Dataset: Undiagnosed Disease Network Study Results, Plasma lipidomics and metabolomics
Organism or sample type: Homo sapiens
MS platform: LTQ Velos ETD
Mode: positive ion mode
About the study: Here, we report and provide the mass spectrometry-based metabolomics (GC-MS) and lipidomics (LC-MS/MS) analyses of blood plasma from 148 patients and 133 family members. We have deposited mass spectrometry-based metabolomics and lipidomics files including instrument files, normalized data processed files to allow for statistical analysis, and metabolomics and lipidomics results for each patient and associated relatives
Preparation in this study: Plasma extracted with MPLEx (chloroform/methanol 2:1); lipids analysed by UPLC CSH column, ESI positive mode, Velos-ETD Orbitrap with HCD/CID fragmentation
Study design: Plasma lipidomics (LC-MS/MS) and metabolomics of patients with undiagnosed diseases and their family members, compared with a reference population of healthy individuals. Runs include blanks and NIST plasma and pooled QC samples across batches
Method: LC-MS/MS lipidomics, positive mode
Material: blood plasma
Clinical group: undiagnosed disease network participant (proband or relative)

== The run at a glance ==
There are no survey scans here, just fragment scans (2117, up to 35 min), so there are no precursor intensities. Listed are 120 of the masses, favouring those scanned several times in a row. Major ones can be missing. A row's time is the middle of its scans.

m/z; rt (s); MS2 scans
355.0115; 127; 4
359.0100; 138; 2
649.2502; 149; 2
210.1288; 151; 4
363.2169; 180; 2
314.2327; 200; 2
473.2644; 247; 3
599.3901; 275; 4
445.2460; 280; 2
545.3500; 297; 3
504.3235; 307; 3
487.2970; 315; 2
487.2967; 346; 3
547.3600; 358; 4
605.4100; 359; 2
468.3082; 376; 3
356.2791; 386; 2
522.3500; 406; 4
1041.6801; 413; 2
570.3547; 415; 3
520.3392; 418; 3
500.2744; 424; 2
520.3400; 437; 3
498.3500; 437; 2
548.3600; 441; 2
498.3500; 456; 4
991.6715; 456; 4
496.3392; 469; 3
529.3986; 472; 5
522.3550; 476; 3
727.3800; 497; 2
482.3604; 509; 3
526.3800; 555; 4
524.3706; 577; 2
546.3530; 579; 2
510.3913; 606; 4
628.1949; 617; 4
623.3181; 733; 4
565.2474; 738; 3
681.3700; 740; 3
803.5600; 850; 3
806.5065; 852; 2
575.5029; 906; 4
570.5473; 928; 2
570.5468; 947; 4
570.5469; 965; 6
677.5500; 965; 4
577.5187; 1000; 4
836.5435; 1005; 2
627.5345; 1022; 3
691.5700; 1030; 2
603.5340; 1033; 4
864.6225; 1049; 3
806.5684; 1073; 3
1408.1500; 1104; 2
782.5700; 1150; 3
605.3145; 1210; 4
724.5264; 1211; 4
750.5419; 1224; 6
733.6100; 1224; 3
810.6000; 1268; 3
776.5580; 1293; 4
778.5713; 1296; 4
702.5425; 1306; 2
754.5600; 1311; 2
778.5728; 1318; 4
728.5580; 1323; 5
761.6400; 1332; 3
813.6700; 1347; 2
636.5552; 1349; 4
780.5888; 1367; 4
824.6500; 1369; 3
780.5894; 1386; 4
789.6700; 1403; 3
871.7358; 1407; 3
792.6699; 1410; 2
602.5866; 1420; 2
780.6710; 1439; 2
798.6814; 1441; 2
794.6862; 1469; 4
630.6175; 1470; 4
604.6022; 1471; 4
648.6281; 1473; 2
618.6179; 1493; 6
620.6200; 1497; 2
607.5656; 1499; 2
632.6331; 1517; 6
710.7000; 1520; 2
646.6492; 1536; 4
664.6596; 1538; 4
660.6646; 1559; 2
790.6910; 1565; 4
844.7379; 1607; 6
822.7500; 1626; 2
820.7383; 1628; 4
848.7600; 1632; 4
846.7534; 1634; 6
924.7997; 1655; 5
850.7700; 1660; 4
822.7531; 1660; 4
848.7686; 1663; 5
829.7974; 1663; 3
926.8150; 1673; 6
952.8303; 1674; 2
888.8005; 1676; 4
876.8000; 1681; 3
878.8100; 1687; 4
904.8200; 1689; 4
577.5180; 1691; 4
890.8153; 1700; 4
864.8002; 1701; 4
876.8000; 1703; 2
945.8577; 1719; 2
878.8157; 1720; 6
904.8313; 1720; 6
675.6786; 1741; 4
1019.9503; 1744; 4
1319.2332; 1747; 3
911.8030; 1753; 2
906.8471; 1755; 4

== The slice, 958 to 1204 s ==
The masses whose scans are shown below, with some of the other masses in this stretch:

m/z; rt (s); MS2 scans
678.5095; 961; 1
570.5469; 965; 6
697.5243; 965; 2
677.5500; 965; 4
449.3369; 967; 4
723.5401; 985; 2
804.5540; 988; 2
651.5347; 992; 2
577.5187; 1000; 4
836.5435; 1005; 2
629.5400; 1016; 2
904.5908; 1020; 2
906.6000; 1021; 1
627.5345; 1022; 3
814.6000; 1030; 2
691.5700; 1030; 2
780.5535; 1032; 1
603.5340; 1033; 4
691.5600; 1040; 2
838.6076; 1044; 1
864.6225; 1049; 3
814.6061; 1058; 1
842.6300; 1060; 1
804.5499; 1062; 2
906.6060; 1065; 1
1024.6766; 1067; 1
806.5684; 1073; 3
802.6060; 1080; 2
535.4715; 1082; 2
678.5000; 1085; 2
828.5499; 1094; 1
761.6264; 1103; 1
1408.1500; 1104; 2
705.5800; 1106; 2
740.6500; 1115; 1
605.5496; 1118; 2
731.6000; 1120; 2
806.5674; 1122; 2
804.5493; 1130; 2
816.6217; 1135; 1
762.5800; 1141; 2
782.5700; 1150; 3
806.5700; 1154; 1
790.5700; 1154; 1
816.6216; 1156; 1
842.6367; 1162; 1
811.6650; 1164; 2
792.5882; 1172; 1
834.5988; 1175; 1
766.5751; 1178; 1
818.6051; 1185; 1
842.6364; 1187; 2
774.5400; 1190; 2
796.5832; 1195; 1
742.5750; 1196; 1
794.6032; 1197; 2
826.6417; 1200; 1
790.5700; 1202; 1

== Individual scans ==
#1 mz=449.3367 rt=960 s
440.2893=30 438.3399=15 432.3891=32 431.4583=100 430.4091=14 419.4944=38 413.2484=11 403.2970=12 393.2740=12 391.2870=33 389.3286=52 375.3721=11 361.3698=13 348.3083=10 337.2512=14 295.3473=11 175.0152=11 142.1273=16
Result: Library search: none. No formula scored well. Neutral losses: C2H6O to 403.2970, C4H8 to 393.2740.

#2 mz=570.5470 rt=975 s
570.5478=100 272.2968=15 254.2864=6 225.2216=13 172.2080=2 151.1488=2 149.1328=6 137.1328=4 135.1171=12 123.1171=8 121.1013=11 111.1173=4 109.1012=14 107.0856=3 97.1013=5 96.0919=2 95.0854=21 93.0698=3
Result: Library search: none. No formula scored well. Fragments with one fitting formula: 135.1171 C10H15+, 123.1171 C9H15+, 121.1013 C9H13+, 109.1012 C8H13+, 95.0854 C7H11+.

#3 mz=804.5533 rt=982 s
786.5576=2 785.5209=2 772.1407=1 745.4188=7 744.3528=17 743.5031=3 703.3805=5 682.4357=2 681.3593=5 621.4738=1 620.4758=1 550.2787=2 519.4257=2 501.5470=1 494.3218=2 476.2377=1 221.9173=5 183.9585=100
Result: Ion formula probably C46H79NO8P+. A better scan would help confirm this. Much of the strong signal is not assigned to this ion.

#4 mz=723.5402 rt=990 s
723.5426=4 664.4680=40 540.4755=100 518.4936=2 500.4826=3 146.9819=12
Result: Assigned ions: 664.4680 C36H68NNaO6P+, 540.4755 C34H63NNaO2+, 146.9819 C2H5NaO4P+. A weak lead: SM 34:2;O2, C39H77N2O6P, [M+Na]+.

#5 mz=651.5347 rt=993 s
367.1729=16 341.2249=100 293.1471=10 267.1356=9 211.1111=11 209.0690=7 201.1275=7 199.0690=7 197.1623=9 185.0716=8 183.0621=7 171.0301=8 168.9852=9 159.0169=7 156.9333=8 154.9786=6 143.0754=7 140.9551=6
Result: The ion is C43H71O4+. A better scan would help confirm this.

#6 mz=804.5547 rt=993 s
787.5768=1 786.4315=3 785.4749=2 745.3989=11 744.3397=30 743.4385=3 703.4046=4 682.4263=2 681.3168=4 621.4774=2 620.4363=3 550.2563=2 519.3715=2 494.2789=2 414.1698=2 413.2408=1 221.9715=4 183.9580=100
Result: Ion formula probably C46H79NO8P+. A better scan would help confirm this. Much of the strong signal is not assigned to this ion.

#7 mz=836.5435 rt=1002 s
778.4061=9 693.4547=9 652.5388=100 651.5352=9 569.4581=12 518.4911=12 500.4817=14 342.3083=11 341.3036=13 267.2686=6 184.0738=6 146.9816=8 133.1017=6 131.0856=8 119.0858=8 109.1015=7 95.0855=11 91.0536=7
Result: The ion is C46H79NO10P+.

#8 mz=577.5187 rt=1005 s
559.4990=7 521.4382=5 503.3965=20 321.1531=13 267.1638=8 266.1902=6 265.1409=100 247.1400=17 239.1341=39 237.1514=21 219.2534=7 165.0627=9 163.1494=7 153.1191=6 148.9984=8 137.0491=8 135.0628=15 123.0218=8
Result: The ion is C37H69O4+. A better scan would help confirm this.

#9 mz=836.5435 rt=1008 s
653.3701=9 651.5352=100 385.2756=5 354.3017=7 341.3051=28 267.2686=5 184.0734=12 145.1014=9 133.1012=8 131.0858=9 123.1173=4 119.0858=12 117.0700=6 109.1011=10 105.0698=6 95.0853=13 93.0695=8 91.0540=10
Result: Assigned product ions: 341.3051 C21H41O3+, 95.0853 C7H11+. Likely formula C46H78NO10P ([M+H]+, ion C46H79NO10P+). Class: Glycerophospholipids.

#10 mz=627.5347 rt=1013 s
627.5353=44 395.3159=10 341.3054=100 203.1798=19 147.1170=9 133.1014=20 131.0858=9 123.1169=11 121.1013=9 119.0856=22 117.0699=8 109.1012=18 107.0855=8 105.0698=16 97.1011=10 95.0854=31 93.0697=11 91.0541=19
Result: Ion formula probably C41H71O4+.

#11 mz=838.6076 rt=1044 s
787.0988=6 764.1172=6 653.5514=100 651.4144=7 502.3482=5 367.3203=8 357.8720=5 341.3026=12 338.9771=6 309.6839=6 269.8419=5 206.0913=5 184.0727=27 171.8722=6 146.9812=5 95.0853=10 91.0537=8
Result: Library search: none. No formula scored well. Fragments with one fitting formula: 95.0853 C7H11+, 91.0537 C7H7+.

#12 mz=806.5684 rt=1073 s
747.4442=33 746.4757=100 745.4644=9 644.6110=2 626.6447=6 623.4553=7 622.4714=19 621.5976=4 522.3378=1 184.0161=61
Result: Ion formula probably C46H81NO8P+. A better scan would help confirm this. Much of the strong signal is not assigned to this ion.

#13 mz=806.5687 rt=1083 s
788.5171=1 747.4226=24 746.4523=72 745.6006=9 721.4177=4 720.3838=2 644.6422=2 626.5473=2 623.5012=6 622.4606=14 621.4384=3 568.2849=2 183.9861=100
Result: Ion formula probably C46H81NO8P+.

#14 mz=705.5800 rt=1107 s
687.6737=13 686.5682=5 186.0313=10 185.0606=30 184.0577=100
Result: Ion formula probably C40H82O7P+. A better scan would help confirm this.

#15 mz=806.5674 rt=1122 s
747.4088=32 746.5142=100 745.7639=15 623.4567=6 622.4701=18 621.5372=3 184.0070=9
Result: Likely formula C46H80NO8P ([M+H]+, ion C46H81NO8P+). Class: Glycerophospholipids.

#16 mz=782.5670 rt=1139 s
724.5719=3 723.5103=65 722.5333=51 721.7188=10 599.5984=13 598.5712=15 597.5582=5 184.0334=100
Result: Ion formula probably C44H81NO8P+.

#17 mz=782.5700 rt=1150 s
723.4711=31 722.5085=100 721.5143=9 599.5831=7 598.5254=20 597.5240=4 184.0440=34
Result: Ion formula probably C44H81NO8P+.

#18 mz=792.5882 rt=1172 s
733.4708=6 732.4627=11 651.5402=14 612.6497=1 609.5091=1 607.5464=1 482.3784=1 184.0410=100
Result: Ion formula probably C46H83NO7P+.

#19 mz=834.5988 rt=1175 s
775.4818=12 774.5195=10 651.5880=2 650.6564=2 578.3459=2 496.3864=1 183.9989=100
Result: Ion formula probably C48H85NO8P+. A better scan would help confirm this.

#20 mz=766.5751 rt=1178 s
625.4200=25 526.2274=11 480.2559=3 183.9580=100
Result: Ion formula probably C44H81NO7P+. A better scan would help confirm this. Much of the strong signal is not assigned to this ion.

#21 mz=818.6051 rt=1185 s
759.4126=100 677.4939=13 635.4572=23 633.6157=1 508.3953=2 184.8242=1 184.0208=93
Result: Ion formula probably C48H85NO7P+. A better scan would help confirm this. Much of the strong signal is not assigned to this ion.

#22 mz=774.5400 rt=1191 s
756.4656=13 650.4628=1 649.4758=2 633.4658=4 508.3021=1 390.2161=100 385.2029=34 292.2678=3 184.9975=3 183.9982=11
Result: The ion is C45H77NO7P+. A better scan would help confirm this.

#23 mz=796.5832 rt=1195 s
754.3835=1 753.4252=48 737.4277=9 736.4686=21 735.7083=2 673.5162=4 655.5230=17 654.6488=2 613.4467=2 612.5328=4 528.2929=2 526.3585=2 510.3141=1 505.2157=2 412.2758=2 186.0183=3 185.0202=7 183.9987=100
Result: Ion formula probably C45H83NO8P+. A better scan would help confirm this.

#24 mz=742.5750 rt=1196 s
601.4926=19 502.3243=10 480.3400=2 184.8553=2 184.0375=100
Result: A weak lead: PC O-34:3, C42H80NO7P, [M+H]+. A better scan would help confirm this.

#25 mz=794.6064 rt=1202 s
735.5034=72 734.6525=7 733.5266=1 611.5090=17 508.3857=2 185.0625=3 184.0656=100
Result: A weak lead: PC 38:3, C46H86NO8P, [M+H-H2O]+. A better scan would help confirm this.

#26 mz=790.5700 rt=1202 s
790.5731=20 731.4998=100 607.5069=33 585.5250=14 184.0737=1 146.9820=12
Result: Likely formula C44H82NO7P ([M+Na]+, ion C44H82NNaO7P+). Class: Glycerophospholipids.

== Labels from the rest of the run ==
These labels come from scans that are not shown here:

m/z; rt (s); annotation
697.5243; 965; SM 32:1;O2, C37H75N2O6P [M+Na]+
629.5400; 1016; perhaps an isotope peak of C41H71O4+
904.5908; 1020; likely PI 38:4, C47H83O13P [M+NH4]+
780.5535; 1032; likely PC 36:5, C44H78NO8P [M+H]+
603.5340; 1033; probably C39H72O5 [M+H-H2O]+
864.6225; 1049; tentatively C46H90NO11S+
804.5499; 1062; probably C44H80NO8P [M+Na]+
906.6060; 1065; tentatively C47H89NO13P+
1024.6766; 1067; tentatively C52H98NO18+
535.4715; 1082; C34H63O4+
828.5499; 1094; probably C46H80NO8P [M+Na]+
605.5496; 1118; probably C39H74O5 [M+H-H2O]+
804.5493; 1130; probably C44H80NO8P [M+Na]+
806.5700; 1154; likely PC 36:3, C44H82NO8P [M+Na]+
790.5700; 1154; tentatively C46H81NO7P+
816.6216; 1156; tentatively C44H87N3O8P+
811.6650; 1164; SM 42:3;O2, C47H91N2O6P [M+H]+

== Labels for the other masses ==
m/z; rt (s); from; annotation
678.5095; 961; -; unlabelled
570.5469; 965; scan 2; unlabelled
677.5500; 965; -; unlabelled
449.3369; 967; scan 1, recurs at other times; unlabelled (perhaps background, or a peak's tail)
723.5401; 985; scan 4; tentatively SM 34:2;O2, C39H77N2O6P [M+Na]+
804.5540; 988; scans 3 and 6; tentatively C46H79NO8P+ (the spectrum may be mixed)
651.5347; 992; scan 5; probably C43H71O4+
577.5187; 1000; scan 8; probably C37H69O4+
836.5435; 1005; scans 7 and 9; probably C46H78NO10P [M+H]+
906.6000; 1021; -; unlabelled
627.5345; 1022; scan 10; tentatively C41H71O4+
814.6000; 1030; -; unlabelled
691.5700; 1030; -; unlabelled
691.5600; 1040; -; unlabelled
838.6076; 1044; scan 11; unlabelled
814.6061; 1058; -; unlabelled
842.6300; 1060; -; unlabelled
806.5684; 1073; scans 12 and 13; tentatively C46H81NO8P+ (the spectrum may be mixed)
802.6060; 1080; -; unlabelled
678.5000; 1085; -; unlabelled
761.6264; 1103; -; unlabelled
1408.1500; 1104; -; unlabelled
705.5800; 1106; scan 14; tentatively C40H82O7P+
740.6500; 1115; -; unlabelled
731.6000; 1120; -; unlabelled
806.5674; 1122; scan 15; probably C46H80NO8P [M+H]+
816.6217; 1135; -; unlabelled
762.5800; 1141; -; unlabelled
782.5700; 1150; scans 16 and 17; tentatively C44H81NO8P+
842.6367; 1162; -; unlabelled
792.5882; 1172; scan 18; tentatively C46H83NO7P+
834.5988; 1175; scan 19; tentatively C48H85NO8P+
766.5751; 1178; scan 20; tentatively C44H81NO7P+ (the spectrum may be mixed)
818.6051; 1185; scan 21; tentatively C48H85NO7P+ (the spectrum may be mixed)
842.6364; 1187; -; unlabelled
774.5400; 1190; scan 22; probably C45H77NO7P+
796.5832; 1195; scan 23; tentatively C45H83NO8P+
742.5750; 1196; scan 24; tentatively PC O-34:3, C42H80NO7P [M+H]+
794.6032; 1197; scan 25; tentatively PC 38:3, C46H86NO8P [M+H-H2O]+
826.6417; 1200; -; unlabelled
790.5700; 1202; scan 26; probably C44H82NO7P [M+Na]+